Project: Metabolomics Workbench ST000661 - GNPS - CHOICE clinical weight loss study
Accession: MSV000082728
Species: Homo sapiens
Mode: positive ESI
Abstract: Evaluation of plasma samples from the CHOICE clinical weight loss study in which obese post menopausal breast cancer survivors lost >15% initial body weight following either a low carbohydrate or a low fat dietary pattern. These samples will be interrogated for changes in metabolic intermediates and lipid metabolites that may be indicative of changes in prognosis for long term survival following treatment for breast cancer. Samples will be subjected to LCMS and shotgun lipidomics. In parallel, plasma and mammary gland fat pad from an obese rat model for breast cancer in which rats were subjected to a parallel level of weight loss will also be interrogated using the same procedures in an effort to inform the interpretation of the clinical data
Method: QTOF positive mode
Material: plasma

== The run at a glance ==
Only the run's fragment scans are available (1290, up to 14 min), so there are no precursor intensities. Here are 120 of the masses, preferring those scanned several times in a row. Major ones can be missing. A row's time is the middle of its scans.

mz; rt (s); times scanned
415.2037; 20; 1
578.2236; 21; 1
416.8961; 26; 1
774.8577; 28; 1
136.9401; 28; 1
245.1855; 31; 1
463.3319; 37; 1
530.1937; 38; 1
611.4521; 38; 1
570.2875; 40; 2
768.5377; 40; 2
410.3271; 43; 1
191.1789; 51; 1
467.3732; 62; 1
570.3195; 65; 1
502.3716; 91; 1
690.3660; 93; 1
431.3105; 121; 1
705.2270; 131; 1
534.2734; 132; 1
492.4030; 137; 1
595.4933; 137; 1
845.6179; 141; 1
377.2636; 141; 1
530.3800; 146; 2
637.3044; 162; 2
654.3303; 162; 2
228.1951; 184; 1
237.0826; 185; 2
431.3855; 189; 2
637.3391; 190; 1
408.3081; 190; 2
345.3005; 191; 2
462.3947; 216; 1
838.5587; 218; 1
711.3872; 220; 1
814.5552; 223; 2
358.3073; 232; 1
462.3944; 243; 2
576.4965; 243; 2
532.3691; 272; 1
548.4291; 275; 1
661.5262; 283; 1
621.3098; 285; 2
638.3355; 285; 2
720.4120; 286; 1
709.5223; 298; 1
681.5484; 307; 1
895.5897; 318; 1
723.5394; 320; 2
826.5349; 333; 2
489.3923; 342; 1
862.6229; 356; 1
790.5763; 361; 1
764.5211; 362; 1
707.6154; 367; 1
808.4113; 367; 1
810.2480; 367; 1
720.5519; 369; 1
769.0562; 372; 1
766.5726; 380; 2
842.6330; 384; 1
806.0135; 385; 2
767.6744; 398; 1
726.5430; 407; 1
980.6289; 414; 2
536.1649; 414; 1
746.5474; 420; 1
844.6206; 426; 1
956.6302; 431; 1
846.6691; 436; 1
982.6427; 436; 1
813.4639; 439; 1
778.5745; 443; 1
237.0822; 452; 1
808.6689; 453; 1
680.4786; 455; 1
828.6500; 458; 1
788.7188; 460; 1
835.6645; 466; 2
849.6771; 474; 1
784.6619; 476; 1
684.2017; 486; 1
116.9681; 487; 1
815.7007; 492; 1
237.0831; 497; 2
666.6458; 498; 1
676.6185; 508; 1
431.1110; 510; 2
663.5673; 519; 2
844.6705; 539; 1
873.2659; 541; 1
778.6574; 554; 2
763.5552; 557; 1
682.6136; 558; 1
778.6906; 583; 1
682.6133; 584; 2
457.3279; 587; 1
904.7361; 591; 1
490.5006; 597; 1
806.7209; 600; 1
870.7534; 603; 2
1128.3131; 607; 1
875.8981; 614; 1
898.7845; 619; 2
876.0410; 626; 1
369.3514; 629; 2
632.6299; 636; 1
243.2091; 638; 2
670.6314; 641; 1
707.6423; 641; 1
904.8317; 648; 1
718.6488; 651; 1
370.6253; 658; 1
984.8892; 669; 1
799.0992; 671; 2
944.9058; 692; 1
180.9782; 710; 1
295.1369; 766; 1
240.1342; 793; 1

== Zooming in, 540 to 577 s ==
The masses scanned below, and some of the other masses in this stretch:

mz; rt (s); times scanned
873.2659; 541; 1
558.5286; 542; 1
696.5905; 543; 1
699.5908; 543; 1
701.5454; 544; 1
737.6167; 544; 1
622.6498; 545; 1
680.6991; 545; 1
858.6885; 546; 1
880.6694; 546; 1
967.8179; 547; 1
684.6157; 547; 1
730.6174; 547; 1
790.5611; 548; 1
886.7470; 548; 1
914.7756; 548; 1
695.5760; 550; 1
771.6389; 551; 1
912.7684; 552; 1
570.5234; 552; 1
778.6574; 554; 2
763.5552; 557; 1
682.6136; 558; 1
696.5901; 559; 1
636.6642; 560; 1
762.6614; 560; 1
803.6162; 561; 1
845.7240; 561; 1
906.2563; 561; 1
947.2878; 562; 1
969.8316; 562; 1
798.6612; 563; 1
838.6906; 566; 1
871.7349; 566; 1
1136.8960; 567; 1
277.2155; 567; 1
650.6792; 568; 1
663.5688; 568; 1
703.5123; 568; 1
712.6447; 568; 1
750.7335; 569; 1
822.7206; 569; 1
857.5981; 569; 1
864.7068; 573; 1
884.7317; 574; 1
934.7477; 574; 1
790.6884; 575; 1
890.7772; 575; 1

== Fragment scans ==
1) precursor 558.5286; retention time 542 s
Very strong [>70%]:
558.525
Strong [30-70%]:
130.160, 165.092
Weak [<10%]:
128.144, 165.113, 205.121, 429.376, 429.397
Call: Small ions: 130.160 C8H20N+, 128.144 C8H18N+.

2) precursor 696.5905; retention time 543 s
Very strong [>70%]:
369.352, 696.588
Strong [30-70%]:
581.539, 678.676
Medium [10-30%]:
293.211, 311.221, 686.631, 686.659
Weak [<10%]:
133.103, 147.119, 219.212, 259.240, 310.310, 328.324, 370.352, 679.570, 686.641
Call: The ion is C45H78NO4+. Class: Steroids and steroid derivatives. A better scan would help confirm this.
Peak formulas, by exact mass:
- m/z 696.588 precursor
- m/z 369.352 C27H45+
- m/z 311.221 C18H31O4+
- m/z 310.310 C20H40NO+
- m/z 293.211 C18H29O3+

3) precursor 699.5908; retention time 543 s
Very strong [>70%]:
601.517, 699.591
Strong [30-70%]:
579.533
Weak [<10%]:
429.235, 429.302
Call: Reads as inorganic or metal-containing ion.

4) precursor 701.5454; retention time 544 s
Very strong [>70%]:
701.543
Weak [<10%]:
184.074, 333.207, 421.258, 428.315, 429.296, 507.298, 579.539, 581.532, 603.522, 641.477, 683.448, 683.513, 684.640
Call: Formula candidates: C42H73N2O6+, score 0.21.

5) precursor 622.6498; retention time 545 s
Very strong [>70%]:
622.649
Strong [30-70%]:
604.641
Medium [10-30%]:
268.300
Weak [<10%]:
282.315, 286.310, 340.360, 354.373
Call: Likely formula C41H83NO2 ([M+H]+, ion C41H84NO2+). Class: Fatty Acyls.
Chance of each structure for C41H83NO2 [M+H]+:
- CCCCCCCCCCCCCCCCCCCCCCC(=O)NC(C)C(O)CCCCCCCCCCCCCCC (in silico): 0.19
- other: 0.81
Peak formulas, by exact mass:
- m/z 622.649 precursor
- m/z 604.641 C41H82NO+ loss of H2O
- m/z 354.373 C23H48NO+
- m/z 286.310 C18H40NO+
- m/z 282.315 C19H40N+
- m/z 268.300 C18H38N+

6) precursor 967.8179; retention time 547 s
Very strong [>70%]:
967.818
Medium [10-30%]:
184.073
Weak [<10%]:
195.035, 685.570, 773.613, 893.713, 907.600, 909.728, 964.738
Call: [M+H]+ of C57H111N2O7P; a weak lead is CCCCCCCCC=CCCCCCC(=O)OC(C=CCCCCCCCCCCCC)C(COP(=O)([O-])OCC[N+](C)(C)C)NC(=O)CCCCCCCCCCCCCCCCCC or something close to it.
Peak formulas, by exact mass:
- m/z 967.818 precursor
- m/z 773.613 C43H86N2O7P+ loss of C14H26
- m/z 184.073 C5H15NO4P+

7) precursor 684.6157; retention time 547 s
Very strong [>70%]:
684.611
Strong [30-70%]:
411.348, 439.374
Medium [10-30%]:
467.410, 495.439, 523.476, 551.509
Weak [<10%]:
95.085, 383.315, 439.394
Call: The ion is C41H82NO6+. Class: Glycerolipids.
Peak formulas, by exact mass:
- m/z 684.611 precursor
- m/z 551.509 C38H65NO+•
- m/z 495.439 C31H59O4+ loss of C10H23NO2
- m/z 467.410 C29H55O4+
- m/z 411.348 C25H47O4+
- m/z 383.315 C23H43O4+
- m/z 95.085 C7H11+

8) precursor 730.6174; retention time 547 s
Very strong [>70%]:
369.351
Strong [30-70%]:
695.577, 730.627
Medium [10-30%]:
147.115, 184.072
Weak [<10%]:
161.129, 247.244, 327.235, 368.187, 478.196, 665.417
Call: A weak lead: CE 22:6;O, C49H76O3, [M+NH4]+. A better scan would help confirm this.
Peak formulas, by exact mass:
- m/z 695.577 C49H75O2+ loss of H2O + NH3
- m/z 369.351 C27H45+

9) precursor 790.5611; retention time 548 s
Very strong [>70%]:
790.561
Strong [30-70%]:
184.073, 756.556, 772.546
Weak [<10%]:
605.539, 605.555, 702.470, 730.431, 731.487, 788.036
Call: Best ion formula, uncertain: C42H81NO10P+.
Peak formulas, by exact mass:
- m/z 790.561 precursor
- m/z 772.546 C42H79NO9P+ loss of H2O
- m/z 731.487 C39H72O10P+ loss of C3H9N
- m/z 702.470 C37H69NO9P+ loss of C5H12O
- m/z 184.073 C5H15NO4P+

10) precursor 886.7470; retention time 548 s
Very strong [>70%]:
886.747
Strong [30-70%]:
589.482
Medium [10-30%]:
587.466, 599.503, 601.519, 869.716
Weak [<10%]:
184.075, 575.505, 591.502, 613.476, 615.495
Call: Best ion formula, uncertain: C55H100NO7+.
Peak formulas, by exact mass:
- m/z 886.747 precursor
- m/z 615.495 C39H67O5+
- m/z 601.519 C39H69O4+
- m/z 599.503 C39H67O4+
- m/z 589.482 C37H65O5+
- m/z 587.466 C37H63O5+
- m/z 575.505 C37H67O4+
- m/z 184.075 C12H10NO+

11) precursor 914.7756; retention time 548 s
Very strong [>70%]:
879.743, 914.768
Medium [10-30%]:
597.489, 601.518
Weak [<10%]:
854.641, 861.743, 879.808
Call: Neutral losses: H2O + NH3 to 879.743. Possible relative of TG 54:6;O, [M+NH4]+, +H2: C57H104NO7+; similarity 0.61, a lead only.

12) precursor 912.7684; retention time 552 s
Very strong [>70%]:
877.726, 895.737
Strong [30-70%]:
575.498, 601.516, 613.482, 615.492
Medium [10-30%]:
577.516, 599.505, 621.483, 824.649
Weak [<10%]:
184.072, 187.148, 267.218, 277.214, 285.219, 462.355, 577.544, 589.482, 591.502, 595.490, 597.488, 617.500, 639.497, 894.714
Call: Best ion formula, uncertain: C57H102NO7+.
Peak formulas, by exact mass:
- m/z 895.737 C57H99O7+ loss of NH3
- m/z 877.726 C57H97O6+ loss of H2O + NH3
- m/z 824.649 C52H88O7+•
- m/z 639.497 C41H67O5+
- m/z 613.482 C39H65O5+
- m/z 601.516 C39H69O4+
- m/z 599.505 C39H67O4+
- m/z 597.488 C39H65O4+
- m/z 595.490 C36H67O6+
- m/z 589.482 C37H65O5+
- m/z 577.516 C37H69O4+
- m/z 187.148 C14H19+

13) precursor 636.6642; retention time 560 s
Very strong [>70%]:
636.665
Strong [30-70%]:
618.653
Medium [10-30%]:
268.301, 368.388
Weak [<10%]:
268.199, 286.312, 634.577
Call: [M+H]+ of C42H85NO2; a weak lead is N-[(2S,3R)-3-hydroxyoctadecan-2-yl]tetracosanamide, CCCCCCCCCCCCCCCCCCCCCCCC(=O)NC(C)C(O)CCCCCCCCCCCCCCC or something close to it.
Peak formulas, by exact mass:
- m/z 636.665 precursor
- m/z 618.653 C42H84NO+ loss of H2O
- m/z 368.388 C24H50NO+
- m/z 286.312 C18H40NO+
- m/z 268.301 C18H38N+

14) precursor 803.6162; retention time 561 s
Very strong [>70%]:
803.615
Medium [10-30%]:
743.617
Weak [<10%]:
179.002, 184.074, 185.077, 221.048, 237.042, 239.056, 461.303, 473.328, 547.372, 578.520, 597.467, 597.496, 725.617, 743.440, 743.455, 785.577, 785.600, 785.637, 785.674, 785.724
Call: Best ion formula, uncertain: C50H84NaO6+. This ion alone may not settle the call.

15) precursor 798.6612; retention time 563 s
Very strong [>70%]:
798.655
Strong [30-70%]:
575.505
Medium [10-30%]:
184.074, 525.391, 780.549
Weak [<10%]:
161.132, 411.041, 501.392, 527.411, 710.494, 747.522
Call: Best ion formula, uncertain: C48H89NNaO6+. This ion alone may not settle the call.
Peak formulas, by exact mass:
- m/z 798.655 precursor
- m/z 575.505 C37H67O4+
- m/z 525.391 C32H54NaO4+
- m/z 161.132 C12H17+

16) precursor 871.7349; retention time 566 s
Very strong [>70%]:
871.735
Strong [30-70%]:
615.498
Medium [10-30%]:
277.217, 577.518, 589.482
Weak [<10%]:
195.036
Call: Best ion formula, uncertain: C55H99O7+.
Peak formulas, by exact mass:
- m/z 871.735 precursor
- m/z 615.498 C39H67O5+
- m/z 589.482 C37H65O5+
- m/z 577.518 C37H69O4+
- m/z 277.217 C18H29O2+

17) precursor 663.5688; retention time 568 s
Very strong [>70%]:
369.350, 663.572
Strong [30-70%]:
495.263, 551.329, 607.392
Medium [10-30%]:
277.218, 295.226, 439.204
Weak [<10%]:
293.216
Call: Likely formula C45H74O3 ([M+H]+, ion C45H75O3+).

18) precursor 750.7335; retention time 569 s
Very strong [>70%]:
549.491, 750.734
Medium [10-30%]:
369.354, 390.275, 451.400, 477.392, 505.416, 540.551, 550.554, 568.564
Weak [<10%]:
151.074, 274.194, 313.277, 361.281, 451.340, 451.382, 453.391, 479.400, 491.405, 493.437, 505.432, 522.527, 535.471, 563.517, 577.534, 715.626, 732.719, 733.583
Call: Best ion formula, uncertain: C48H96NO4+.

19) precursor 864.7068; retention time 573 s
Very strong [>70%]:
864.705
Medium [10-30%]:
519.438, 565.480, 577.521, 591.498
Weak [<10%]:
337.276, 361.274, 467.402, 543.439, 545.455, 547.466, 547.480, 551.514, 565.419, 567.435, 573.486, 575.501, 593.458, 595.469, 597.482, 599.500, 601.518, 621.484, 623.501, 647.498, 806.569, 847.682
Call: Lipid: TG 52:8 (C55H90O6, [M+NH4]+).
Peak formulas, by exact mass:
- m/z 864.705 precursor
- m/z 847.682 C55H91O6+ loss of NH3
- m/z 623.501 C41H67O4+
- m/z 621.484 C41H65O4+
- m/z 601.518 C39H69O4+
- m/z 599.500 C39H67O4+
- m/z 595.469 C39H63O4+
- m/z 593.458 C39H61O4+
- m/z 591.498 C37H67O5+
- m/z 577.521 C37H69O4+
- m/z 575.501 C37H67O4+
- m/z 573.486 C37H65O4+
- m/z 565.480 C35H65O5+
- m/z 545.455 C35H61O4+
- m/z 543.439 C35H59O4+
- m/z 361.274 C23H37O3+

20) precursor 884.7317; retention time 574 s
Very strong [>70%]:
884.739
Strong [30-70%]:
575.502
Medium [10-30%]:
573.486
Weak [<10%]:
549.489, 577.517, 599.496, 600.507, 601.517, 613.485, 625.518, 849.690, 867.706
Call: Best ion formula, uncertain: C55H98NO7+.
Peak formulas, by exact mass:
- m/z 884.739 precursor
- m/z 867.706 C55H95O7+ loss of NH3
- m/z 625.518 C41H69O4+
- m/z 613.485 C39H65O5+
- m/z 601.517 C39H69O4+
- m/z 577.517 C37H69O4+
- m/z 575.502 C37H67O4+
- m/z 573.486 C37H65O4+
- m/z 549.489 C35H65O4+

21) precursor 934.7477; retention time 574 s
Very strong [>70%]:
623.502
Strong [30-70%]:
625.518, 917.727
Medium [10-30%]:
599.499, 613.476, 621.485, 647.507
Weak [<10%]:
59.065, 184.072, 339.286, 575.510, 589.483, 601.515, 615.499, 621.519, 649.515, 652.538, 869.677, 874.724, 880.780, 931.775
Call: Likely formula C59H96O7 ([M+NH4]+, ion C59H100NO7+). Class: Glycerolipids.
Peak formulas, by exact mass:
- m/z 917.727 C59H97O7+ loss of NH3
- m/z 874.724 C57H96NO5+ loss of C2H4O2
- m/z 649.515 C43H69O4+
- m/z 647.507 C43H67O4+
- m/z 625.518 C41H69O4+
- m/z 623.502 C41H67O4+
- m/z 621.485 C41H65O4+
- m/z 615.499 C39H67O5+
- m/z 589.483 C37H65O5+

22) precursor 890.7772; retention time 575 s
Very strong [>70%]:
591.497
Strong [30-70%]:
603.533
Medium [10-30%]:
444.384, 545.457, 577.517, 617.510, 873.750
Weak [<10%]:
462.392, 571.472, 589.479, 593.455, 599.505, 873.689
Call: Best ion formula, uncertain: C55H104NO7+.
Peak formulas, by exact mass:
- m/z 873.750 C55H101O7+ loss of NH3
- m/z 603.533 C39H71O4+
- m/z 591.497 C37H67O5+
- m/z 577.517 C37H69O4+
- m/z 545.457 C35H61O4+
- m/z 444.384 C29H50NO2+

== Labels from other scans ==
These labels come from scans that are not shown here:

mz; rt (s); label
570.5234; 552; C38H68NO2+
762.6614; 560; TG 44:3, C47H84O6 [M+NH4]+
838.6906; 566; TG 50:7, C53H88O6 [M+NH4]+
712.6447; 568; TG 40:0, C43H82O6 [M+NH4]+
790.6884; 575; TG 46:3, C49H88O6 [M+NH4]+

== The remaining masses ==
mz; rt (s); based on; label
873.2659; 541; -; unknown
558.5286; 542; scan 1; unknown
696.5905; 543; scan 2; probably C45H78NO4+
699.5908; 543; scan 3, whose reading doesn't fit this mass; unknown
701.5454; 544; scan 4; unknown
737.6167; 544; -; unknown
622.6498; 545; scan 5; probably C41H83NO2 [M+H]+
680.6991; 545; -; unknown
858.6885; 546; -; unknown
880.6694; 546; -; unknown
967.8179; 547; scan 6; tentatively CCCCCCCCC=CCCCCCC(=O)OC(C=CCCCCCCCCCCCC)C(COP(=O)([O-])OCC[N+](C)(C)C)NC(=O)CCCCCCCCCCCCCCCCCC or an isomer, C57H111N2O7P [M+H]+
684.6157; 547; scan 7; C41H82NO6+
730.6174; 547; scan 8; tentatively CE 22:6;O, C49H76O3 [M+NH4]+
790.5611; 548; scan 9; tentatively C42H81NO10P+
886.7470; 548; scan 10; tentatively C55H100NO7+
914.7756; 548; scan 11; unknown
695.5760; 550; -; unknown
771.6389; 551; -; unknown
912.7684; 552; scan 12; tentatively C57H102NO7+
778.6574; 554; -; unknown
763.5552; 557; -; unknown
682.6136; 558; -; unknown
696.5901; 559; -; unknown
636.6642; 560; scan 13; tentatively N-[(2S,3R)-3-hydroxyoctadecan-2-yl]tetracosanamide or an isomer, C42H85NO2 [M+H]+
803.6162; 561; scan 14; tentatively C50H84NaO6+
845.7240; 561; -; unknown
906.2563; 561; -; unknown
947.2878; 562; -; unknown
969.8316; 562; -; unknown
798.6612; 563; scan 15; tentatively C48H89NNaO6+
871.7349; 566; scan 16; tentatively C55H99O7+
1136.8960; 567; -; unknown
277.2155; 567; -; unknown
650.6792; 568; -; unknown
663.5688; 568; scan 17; probably C45H74O3 [M+H]+
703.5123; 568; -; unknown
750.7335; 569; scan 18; tentatively C48H96NO4+
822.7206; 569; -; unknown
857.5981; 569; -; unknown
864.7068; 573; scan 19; TG 52:8, C55H90O6 [M+NH4]+
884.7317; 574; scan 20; tentatively C55H98NO7+
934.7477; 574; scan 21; probably C59H96O7 [M+NH4]+
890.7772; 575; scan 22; tentatively C55H104NO7+